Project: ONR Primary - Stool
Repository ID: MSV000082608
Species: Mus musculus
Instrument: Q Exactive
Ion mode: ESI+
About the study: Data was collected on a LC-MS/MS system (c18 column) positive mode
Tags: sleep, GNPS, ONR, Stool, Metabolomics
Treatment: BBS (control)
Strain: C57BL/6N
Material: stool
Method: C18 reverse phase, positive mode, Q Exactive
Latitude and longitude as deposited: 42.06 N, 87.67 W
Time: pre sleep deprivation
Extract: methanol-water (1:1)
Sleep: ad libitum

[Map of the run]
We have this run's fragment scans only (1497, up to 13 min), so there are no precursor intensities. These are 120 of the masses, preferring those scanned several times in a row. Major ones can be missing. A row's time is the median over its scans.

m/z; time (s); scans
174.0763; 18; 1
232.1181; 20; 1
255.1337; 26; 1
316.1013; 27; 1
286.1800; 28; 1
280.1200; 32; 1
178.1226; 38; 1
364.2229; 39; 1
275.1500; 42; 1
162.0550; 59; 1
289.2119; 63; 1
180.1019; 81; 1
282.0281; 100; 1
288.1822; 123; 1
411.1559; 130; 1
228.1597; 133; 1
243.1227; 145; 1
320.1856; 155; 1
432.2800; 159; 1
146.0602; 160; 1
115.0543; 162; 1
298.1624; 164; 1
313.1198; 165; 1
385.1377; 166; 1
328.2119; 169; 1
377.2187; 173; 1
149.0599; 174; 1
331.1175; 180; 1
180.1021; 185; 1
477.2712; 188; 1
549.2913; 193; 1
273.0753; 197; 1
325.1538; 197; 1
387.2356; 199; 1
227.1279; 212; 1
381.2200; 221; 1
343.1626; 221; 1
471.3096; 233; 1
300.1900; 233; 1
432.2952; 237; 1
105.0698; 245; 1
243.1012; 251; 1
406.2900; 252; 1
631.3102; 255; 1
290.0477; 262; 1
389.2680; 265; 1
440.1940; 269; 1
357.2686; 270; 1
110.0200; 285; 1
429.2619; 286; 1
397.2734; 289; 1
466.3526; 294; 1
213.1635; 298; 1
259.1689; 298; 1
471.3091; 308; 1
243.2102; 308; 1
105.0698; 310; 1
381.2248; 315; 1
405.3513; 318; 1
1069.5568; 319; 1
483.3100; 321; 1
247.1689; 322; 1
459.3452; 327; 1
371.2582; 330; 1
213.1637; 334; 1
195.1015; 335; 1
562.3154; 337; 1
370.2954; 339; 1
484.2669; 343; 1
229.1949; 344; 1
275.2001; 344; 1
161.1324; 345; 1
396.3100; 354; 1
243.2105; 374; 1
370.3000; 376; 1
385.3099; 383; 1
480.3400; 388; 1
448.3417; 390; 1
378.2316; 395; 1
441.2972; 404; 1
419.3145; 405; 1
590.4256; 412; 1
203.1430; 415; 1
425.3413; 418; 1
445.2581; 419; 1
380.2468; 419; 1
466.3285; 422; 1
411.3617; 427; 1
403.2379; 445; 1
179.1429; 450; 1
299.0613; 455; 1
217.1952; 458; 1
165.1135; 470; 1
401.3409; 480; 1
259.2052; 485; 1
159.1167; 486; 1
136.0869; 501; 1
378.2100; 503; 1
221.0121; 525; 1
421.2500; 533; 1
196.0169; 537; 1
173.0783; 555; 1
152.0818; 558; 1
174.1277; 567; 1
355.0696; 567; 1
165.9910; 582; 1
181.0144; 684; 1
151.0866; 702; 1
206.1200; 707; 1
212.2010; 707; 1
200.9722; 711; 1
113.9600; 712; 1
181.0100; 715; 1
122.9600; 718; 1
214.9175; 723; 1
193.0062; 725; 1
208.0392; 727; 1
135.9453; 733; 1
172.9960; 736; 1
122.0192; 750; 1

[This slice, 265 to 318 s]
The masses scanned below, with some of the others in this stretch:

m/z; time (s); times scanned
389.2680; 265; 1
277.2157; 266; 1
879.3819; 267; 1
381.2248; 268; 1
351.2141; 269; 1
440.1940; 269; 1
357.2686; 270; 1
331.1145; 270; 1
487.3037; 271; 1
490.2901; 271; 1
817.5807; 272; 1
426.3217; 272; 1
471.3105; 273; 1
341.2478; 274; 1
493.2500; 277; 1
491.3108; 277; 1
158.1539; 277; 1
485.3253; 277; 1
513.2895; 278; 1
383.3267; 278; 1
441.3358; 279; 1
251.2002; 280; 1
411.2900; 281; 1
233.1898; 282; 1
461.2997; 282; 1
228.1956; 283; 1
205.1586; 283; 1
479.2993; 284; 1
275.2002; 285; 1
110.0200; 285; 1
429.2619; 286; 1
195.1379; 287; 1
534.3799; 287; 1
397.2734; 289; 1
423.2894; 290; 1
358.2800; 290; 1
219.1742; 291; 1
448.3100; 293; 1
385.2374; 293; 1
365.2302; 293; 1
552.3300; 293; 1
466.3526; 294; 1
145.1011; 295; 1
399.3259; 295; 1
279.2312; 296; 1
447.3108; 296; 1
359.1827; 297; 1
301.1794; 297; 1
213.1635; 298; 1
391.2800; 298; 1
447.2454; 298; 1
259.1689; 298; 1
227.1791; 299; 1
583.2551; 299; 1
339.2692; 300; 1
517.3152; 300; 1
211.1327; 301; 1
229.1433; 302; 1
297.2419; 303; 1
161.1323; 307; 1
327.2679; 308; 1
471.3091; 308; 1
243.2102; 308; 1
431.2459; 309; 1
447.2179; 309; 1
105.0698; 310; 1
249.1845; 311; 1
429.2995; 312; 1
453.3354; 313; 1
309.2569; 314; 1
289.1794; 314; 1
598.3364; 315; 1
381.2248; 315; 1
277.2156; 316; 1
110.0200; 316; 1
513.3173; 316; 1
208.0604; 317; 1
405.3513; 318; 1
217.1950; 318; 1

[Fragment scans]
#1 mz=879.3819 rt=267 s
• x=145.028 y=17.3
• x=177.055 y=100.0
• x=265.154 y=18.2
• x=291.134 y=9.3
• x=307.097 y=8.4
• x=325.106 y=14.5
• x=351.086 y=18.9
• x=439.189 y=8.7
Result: Tentative composition C48H55N4O12+. Confidence 0.89.
Assigned peaks: 351.086: C20H15O6+ | 291.134: C15H19N2O4+ | 265.154: C14H21N2O3+ | 177.055: C10H9O3+ | 145.028: C9H5O2+

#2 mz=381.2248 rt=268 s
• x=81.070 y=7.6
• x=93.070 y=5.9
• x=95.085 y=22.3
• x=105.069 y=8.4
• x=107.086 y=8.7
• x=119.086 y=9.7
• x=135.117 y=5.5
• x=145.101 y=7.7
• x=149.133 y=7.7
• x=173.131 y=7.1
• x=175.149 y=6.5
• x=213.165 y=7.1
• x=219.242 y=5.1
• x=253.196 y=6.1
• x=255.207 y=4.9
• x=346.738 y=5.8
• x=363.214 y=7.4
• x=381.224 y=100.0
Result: Tentative composition C19H34NaO6+. This ion alone may not settle the call. Confidence 0.73.
Assigned peaks: 381.224: C19H34NaO6+ (precursor) | 363.214: C19H32NaO5+ (loss of H2O) | 175.149: C13H19+ | 173.131: C13H17+ | 149.133: C11H17+ | 145.101: C11H13+ | 135.117: C10H15+ | 119.086: C9H11+ | 107.086: C8H11+ | 105.069: C8H9+ | 95.085: C7H11+ | 93.070: C7H9+ | 81.070: C6H9+

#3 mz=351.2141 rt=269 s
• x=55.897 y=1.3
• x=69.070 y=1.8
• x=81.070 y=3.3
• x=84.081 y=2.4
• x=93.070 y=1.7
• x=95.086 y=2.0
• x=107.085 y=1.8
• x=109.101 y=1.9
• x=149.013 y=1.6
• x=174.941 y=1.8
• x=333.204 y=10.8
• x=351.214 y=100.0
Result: Neutral losses: H2O to 333.204. Fragments with one fitting formula: 109.101 C8H13+, 107.085 C8H11+, 95.086 C7H11+, 93.070 C7H9+, 84.081 C5H10N+, 81.070 C6H9+, 69.070 C5H9+. Commonly read as 84.081 (lysine or pipecolate immonium), though other structures fit. No formula scored well. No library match.

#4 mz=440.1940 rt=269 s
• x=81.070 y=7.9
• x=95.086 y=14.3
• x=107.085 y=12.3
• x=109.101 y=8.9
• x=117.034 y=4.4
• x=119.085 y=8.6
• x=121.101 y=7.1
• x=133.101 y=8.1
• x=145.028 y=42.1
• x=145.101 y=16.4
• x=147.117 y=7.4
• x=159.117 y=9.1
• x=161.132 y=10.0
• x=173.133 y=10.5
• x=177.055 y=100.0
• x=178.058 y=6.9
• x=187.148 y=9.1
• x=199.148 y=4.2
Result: Fragments with one fitting formula: 173.133 C13H17+, 161.132 C12H17+, 159.117 C12H15+, 147.117 C11H15+, 145.101 C11H13+, 133.101 C10H13+, 121.101 C9H13+, 119.085 C9H11+, 109.101 C8H13+, 107.085 C8H11+, 95.086 C7H11+, 81.070 C6H9+. Formula candidates: C20H31N3O6P+ 0.16; C25H27N3NaO3+ 0.10. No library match.

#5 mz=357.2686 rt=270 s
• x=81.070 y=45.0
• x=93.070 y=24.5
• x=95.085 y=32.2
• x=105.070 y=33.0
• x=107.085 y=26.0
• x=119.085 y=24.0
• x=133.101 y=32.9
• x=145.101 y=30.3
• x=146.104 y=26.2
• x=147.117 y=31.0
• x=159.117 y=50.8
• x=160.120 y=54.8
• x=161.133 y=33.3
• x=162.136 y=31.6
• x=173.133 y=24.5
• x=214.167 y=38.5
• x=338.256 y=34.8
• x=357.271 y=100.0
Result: Fragments with one fitting formula: 147.117 C11H15+, 145.101 C11H13+, 133.101 C10H13+, 119.085 C9H11+, 107.085 C8H11+, 105.070 C8H9+, 95.085 C7H11+, 93.070 C7H9+, 81.070 C6H9+. No formula scored well. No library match.

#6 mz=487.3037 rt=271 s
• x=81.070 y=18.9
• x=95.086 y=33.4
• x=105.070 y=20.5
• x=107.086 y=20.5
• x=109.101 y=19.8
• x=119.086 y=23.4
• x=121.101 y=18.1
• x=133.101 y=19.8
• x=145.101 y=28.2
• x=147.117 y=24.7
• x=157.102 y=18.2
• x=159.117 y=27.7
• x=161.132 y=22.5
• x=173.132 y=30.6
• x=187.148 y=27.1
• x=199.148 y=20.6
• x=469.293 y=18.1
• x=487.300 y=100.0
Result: Neutral losses: H2O to 469.293. Fragments with one fitting formula: 173.132 C13H17+, 161.132 C12H17+, 159.117 C12H15+, 157.102 C12H13+, 147.117 C11H15+, 145.101 C11H13+, 133.101 C10H13+, 121.101 C9H13+, 119.086 C9H11+, 109.101 C8H13+, 107.086 C8H11+, 105.070 C8H9+, 95.086 C7H11+, 81.070 C6H9+. No formula scored well. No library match.

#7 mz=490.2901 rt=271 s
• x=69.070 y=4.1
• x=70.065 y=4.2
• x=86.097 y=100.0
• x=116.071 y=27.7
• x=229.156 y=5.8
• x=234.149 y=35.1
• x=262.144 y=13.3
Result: Tentative composition C26H40N3O6+. Confidence 0.86. Class: Carboxylic acids and derivatives.
Assigned peaks: 262.144: C15H20NO3+ | 234.149: C14H20NO2+ | 116.071: C5H10NO2+ | 86.097: C5H12N+ | 70.065: C4H8N+ | 69.070: C5H9+

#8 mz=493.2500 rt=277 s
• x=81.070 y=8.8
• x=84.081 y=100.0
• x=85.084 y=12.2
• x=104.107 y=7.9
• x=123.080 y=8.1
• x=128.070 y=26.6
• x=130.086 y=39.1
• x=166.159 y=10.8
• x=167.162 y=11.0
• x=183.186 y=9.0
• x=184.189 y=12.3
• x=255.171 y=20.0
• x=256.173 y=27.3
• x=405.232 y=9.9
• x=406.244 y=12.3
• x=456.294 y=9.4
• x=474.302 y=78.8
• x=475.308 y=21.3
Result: Fragments with one fitting formula: 166.159 C11H20N+, 104.107 C5H14NO+, 84.081 C5H10N+, 81.070 C6H9+. Commonly read as 84.081 (lysine or pipecolate immonium), though other structures fit. No formula scored well. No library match.

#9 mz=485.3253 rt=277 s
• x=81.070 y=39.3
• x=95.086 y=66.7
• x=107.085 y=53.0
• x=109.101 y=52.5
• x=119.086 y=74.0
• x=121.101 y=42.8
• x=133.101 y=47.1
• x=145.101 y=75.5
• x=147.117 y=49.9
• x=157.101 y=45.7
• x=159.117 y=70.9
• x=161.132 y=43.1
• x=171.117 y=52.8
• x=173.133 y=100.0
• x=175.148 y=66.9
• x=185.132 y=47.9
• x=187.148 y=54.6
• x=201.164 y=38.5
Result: Ion C30H45O5+, likely [M+H]+ of C30H44O5; structure open. Confidence 0.84.
Assigned peaks: 201.164: C15H21+ | 187.148: C14H19+ | 185.132: C14H17+ | 175.148: C13H19+ | 173.133: C13H17+ | 171.117: C13H15+ | 161.132: C12H17+ | 159.117: C12H15+ | 157.101: C12H13+ | 147.117: C11H15+ | 145.101: C11H13+ | 133.101: C10H13+ | 121.101: C9H13+ | 119.086: C9H11+ | 109.101: C8H13+ | 107.085: C8H11+ | 95.086: C7H11+ | 81.070: C6H9+

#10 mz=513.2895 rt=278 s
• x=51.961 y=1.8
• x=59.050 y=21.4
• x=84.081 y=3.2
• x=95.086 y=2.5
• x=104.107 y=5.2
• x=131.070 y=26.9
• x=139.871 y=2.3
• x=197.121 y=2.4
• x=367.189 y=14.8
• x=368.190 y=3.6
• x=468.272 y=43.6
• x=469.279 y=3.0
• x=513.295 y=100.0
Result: Fragments with one fitting formula: 104.107 C5H14NO+, 95.086 C7H11+, 84.081 C5H10N+, 59.050 C3H7O+. No formula scored well. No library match.

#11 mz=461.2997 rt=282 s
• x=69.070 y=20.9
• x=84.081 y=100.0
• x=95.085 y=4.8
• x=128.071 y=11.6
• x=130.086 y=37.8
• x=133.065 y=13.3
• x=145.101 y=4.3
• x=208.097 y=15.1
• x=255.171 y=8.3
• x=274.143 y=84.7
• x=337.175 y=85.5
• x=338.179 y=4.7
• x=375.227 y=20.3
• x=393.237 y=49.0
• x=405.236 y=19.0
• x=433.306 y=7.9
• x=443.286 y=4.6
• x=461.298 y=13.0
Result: Ion C26H41N2O5+, likely [M+H]+ of C26H40N2O5; structure open. Confidence 0.89.
Assigned peaks: 461.298: C26H41N2O5+ (precursor) | 433.306: C25H41N2O4+ (loss of CO) | 393.237: C21H33N2O5+ (loss of C5H8) | 375.227: C21H31N2O4+ (loss of C5H10O) | 337.175: C17H25N2O5+ (loss of C9H16) | 274.143: C16H20NO3+ (loss of C10H21NO2) | 255.171: C13H23N2O3+ | 208.097: C11H14NO3+ | 145.101: C11H13+ | 133.065: C9H9O+ | 130.086: C6H12NO2+ | 128.071: C6H10NO2+ | 95.085: C7H11+ | 84.081: C5H10N+ | 69.070: C5H9+

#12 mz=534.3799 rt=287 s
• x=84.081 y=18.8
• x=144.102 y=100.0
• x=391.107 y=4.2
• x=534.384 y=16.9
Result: Tentative composition C31H52NO6+. A better scan would help confirm this. Confidence 0.66.
Assigned peaks: 534.384: C31H52NO6+ (precursor) | 144.102: C7H14NO2+ | 84.081: C5H10N+

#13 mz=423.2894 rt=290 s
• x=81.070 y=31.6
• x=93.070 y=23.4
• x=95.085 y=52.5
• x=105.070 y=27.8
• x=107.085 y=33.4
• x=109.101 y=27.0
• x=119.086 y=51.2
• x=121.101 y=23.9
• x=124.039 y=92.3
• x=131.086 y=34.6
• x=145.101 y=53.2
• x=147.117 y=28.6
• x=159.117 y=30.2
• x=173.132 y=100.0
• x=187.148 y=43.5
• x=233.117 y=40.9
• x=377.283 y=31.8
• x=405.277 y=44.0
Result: Neutral losses: CH2O2 to 377.283. Fragments with one fitting formula: 173.132 C13H17+, 159.117 C12H15+, 147.117 C11H15+, 145.101 C11H13+, 131.086 C10H11+, 124.039 C6H6NO2+, 121.101 C9H13+, 119.086 C9H11+, 109.101 C8H13+, 107.085 C8H11+, 105.070 C8H9+, 95.085 C7H11+, 93.070 C7H9+, 81.070 C6H9+. No formula scored well. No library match.

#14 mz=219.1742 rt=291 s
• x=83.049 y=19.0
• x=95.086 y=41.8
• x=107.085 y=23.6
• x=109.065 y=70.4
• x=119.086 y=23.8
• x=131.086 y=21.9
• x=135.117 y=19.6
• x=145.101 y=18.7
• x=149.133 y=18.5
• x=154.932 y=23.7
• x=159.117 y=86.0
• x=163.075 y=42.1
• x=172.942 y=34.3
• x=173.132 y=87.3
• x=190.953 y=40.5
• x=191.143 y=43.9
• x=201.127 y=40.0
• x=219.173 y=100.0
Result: Ion C15H23O+, likely [M+H]+ of C15H22O; structure open. Confidence 0.70.
Assigned peaks: 219.173: C15H23O+ (precursor) | 191.143: C13H19O+ (loss of C2H4) | 173.132: C13H17+ (loss of C2H6O) | 159.117: C12H15+ (loss of C3H8O) | 149.133: C11H17+ (loss of C4H6O) | 145.101: C11H13+ (loss of C4H10O) | 135.117: C10H15+ (loss of C5H8O) | 131.086: C10H11+ (loss of C5H12O) | 119.086: C9H11+ (loss of C6H12O) | 109.065: C7H9O+ (loss of C8H14) | 107.085: C8H11+ (loss of C7H12O) | 95.086: C7H11+ (loss of C8H12O) | 83.049: C5H7O+ (loss of C10H16)

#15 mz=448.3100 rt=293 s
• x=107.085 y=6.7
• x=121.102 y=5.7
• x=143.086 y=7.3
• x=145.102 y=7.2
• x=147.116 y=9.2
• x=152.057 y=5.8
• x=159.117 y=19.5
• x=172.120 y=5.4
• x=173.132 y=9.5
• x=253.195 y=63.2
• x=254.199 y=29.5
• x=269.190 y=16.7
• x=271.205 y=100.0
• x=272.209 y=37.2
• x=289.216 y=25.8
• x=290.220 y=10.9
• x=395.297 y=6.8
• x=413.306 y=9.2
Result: Fragments with one fitting formula: 173.132 C13H17+, 159.117 C12H15+, 147.116 C11H15+, 145.102 C11H13+, 143.086 C11H11+, 121.102 C9H13+, 107.085 C8H11+. No formula scored well. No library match.

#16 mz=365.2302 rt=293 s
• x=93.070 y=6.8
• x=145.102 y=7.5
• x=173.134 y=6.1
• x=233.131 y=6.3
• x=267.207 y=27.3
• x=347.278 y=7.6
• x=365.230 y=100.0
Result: Fragments with one fitting formula: 145.102 C11H13+, 93.070 C7H9+. No formula scored well. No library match.

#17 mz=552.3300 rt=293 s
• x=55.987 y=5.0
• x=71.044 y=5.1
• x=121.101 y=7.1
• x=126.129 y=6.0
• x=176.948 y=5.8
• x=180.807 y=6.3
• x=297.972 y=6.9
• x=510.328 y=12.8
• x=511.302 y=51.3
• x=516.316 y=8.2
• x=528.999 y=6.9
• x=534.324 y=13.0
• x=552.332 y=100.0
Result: Tentative composition C26H51NO9P+. A better scan would help confirm this.

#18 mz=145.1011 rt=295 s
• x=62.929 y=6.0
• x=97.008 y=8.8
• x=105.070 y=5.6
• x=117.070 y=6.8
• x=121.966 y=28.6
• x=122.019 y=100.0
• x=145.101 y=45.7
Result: The ion is C11H13+. A better scan would help confirm this. Much of the strong signal is not assigned to this ion.

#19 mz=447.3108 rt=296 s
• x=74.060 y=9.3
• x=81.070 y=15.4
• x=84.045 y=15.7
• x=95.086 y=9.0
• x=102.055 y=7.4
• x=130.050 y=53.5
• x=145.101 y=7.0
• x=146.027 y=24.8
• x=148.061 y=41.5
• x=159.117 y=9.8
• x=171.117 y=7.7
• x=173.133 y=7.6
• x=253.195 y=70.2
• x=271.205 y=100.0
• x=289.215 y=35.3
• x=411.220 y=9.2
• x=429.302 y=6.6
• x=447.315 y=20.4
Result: Ion C27H43O5+, likely [M+H]+ of C27H42O5; structure open. Confidence 0.84. Class: Steroids and steroid derivatives.
Assigned peaks: 447.315: C27H43O5+ (precursor) | 429.302: C27H41O4+ (loss of H2O) | 289.215: C19H29O2+ (loss of C8H14O3) | 271.205: C19H27O+ (loss of C8H16O4) | 253.195: C19H25+ (loss of C8H18O5) | 173.133: C13H17+ | 171.117: C13H15+ | 159.117: C12H15+ | 145.101: C11H13+ | 95.086: C7H11+ | 81.070: C6H9+

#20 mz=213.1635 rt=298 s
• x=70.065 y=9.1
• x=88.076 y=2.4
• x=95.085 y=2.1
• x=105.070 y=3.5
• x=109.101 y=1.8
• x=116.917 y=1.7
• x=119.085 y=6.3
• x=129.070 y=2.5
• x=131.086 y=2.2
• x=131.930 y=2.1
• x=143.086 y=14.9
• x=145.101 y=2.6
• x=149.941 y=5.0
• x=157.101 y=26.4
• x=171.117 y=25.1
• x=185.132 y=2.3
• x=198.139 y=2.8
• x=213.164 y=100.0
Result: Neutral losses: C3H6 to 171.117, C4H8 to 157.101. Fragments with one fitting formula: 171.117 C13H15+, 157.101 C12H13+, 145.101 C11H13+, 143.086 C11H11+, 131.086 C10H11+, 129.070 C10H9+, 119.085 C9H11+, 109.101 C8H13+, 105.070 C8H9+, 95.085 C7H11+. No formula scored well. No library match.

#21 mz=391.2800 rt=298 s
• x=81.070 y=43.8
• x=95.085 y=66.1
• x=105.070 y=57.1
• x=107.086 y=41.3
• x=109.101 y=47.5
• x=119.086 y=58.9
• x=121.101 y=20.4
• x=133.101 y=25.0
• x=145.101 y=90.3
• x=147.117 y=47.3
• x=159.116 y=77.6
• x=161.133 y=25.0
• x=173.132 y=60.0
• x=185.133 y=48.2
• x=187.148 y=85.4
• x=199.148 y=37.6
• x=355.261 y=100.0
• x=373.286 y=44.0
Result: Fragments with one fitting formula: 173.132 C13H17+, 161.133 C12H17+, 159.116 C12H15+, 147.117 C11H15+, 145.101 C11H13+, 133.101 C10H13+, 121.101 C9H13+, 119.086 C9H11+, 109.101 C8H13+, 107.086 C8H11+, 105.070 C8H9+, 95.085 C7H11+, 81.070 C6H9+. No formula scored well. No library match.

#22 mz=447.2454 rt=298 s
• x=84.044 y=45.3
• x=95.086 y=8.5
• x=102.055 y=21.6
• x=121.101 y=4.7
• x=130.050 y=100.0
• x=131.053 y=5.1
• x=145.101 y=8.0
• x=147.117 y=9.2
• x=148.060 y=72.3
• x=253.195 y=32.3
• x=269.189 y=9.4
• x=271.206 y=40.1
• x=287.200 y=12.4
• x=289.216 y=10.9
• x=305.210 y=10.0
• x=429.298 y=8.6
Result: Fragments with one fitting formula: 147.117 C11H15+, 145.101 C11H13+, 130.050 C5H8NO3+, 102.055 C4H8NO2+, 95.086 C7H11+, 84.044 C4H6NO+. Commonly read as 84.044 (glutamate or glutamine fragment), though other structures fit. No formula scored well. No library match.

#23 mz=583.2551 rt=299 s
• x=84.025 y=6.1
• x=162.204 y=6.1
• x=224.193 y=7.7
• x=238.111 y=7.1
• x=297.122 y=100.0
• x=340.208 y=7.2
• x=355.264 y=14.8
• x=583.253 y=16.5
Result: Ion C33H35N4O6+, likely [M+H]+ of C33H34N4O6; structure open. Confidence 0.86.
Assigned peaks: 583.253: C33H35N4O6+ (precursor) | 340.208: C25H26N+ | 297.122: C17H17N2O3+

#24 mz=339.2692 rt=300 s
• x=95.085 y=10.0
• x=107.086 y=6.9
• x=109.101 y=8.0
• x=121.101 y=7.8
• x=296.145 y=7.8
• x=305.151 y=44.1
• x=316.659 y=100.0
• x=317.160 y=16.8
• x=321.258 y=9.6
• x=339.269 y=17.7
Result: Tentative composition C24H35O+. A better scan would help confirm this. Much of the strong signal is not assigned to this ion.

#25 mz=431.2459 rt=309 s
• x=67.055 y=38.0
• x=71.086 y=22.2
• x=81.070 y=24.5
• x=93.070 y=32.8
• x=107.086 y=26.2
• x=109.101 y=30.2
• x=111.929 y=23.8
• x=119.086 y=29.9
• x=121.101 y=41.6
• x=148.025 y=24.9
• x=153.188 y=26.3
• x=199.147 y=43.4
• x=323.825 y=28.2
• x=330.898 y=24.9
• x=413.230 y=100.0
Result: Fragments with one fitting formula: 121.101 C9H13+, 119.086 C9H11+, 109.101 C8H13+, 107.086 C8H11+, 93.070 C7H9+, 81.070 C6H9+, 71.086 C5H11+, 67.055 C5H7+. No formula scored well. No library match.

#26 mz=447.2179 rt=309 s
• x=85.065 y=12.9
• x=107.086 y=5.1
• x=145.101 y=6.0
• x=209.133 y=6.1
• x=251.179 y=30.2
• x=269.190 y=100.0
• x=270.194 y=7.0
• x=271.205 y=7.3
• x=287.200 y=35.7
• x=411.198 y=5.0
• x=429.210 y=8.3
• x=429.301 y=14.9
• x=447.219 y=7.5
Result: Fragments with one fitting formula: 145.101 C11H13+, 107.086 C8H11+, 85.065 C5H9O+. Formula candidates: C25H35O5S+ 0.37. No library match.

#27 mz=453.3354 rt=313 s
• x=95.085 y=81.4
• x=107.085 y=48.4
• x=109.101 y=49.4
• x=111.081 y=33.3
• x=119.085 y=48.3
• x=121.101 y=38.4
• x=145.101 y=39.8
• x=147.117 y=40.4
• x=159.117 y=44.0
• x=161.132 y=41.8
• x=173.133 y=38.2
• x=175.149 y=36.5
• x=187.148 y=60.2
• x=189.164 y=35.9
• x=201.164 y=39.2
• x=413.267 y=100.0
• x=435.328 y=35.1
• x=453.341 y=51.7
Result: Fragments with one fitting formula: 173.133 C13H17+, 161.132 C12H17+, 159.117 C12H15+, 147.117 C11H15+, 145.101 C11H13+, 121.101 C9H13+, 119.085 C9H11+, 111.081 C7H11O+, 109.101 C8H13+, 107.085 C8H11+, 95.085 C7H11+. No formula scored well. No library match.

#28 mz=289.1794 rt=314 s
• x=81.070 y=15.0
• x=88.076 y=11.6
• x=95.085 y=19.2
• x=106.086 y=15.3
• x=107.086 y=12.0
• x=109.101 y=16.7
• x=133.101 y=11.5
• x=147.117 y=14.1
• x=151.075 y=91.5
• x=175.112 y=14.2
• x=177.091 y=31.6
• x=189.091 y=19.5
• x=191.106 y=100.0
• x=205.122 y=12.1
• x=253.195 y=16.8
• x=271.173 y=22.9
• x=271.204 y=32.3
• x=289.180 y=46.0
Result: Ion C18H25O3+, likely [M+H]+ of C18H24O3; structure open. Confidence 0.81.
Assigned peaks: 289.180: C18H25O3+ (precursor) | 205.122: C13H17O2+ (loss of C5H8O) | 191.106: C12H15O2+ (loss of C6H10O) | 189.091: C12H13O2+ (loss of C6H12O) | 177.091: C11H13O2+ (loss of C7H12O) | 175.112: C12H15O+ (loss of C6H10O2) | 151.075: C9H11O2+ (loss of C9H14O) | 147.117: C11H15+ (loss of C7H10O3) | 133.101: C10H13+ (loss of C8H12O3) | 109.101: C8H13+ (loss of C10H12O3) | 107.086: C8H11+ (loss of C10H14O3) | 95.085: C7H11+ (loss of C11H14O3) | 81.070: C6H9+

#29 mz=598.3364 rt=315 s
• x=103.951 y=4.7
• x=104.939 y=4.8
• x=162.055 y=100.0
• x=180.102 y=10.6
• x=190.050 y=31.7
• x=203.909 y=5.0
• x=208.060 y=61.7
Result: Formula candidates: C34H48NO8+ 0.64. Assuming C34H48NO8+: assigned ions: 208.060 C10H10NO4+, 190.050 C10H8NO3+, 180.102 C10H14NO2+, 162.055 C9H8NO2+. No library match.

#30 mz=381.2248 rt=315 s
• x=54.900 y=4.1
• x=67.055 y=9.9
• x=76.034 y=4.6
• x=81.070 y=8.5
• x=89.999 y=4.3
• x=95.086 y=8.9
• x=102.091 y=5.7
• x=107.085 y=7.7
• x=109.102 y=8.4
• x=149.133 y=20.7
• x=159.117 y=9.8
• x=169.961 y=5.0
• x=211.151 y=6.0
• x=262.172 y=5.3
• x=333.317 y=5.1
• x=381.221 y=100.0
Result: Fragments with one fitting formula: 159.117 C12H15+, 149.133 C11H17+, 109.102 C8H13+, 107.085 C8H11+, 102.091 C5H12NO+, 95.086 C7H11+, 81.070 C6H9+, 67.055 C5H7+. No formula scored well. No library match.

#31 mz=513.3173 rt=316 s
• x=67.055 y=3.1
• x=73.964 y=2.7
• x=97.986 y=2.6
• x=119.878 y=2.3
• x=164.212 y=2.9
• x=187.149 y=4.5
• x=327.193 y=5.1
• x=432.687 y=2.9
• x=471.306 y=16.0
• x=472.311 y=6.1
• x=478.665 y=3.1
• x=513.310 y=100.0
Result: Neutral losses: C2H2O to 471.306. Fragments with one fitting formula: 67.055 C5H7+. No formula scored well. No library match.

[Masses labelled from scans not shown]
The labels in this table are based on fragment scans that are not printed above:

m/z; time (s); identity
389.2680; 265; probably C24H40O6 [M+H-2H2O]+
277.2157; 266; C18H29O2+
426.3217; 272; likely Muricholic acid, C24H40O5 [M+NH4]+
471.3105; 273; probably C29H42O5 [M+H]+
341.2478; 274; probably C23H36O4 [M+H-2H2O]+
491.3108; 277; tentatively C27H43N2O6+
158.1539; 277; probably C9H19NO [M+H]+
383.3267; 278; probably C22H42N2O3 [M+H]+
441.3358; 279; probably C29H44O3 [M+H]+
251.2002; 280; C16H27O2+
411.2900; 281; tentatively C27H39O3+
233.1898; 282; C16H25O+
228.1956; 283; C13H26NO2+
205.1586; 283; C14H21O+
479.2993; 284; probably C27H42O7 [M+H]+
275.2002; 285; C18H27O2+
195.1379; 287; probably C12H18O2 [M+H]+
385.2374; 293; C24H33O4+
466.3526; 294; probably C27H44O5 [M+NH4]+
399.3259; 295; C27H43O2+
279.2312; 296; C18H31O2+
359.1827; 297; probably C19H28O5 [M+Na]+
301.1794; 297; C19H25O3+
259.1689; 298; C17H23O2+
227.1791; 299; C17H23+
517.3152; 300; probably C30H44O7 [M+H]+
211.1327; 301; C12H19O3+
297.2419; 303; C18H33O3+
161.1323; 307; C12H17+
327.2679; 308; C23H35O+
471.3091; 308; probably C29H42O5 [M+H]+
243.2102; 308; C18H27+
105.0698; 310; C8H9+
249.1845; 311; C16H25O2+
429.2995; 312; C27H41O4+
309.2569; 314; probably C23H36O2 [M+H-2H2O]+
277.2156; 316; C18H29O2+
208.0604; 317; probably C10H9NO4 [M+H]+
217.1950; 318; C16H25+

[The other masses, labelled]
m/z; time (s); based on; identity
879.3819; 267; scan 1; tentatively C48H55N4O12+
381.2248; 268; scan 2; tentatively C19H34NaO6+
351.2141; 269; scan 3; unlabelled
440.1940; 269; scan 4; unlabelled
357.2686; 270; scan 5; unlabelled
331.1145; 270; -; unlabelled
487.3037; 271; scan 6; unlabelled
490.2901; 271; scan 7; tentatively C26H40N3O6+
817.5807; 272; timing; probably [2M+H]+ of the molecule that gives 426.3217 (likely Muricholic acid)
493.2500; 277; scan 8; unlabelled
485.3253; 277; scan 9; probably C30H44O5 [M+H]+
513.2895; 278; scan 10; unlabelled
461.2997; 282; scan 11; probably C26H40N2O5 [M+H]+
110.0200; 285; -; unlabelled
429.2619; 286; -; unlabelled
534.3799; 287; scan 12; tentatively C31H52NO6+
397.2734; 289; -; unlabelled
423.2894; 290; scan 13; unlabelled
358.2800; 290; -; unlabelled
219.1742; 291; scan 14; probably C15H22O [M+H]+
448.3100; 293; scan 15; unlabelled
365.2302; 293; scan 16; unlabelled
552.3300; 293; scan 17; tentatively C26H51NO9P+
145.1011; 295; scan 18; probably C11H13+ (the spectrum may be mixed)
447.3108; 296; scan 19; probably C27H42O5 [M+H]+
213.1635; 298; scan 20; unlabelled
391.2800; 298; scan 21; unlabelled
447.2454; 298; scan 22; unlabelled
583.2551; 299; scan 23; probably C33H34N4O6 [M+H]+
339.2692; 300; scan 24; tentatively C24H35O+ (the spectrum may be mixed)
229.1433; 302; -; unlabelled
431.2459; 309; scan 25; unlabelled
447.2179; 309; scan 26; unlabelled
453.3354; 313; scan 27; unlabelled
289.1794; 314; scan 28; probably C18H24O3 [M+H]+
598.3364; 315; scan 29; unlabelled
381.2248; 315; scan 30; unlabelled
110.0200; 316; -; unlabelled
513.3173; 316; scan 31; unlabelled
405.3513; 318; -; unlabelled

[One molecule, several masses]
- At 272 s, 2 masses probably come from one molecule, likely Muricholic acid (C24H40O5): 426.3217 [M+NH4]+ and 817.5807 [2M+H]+.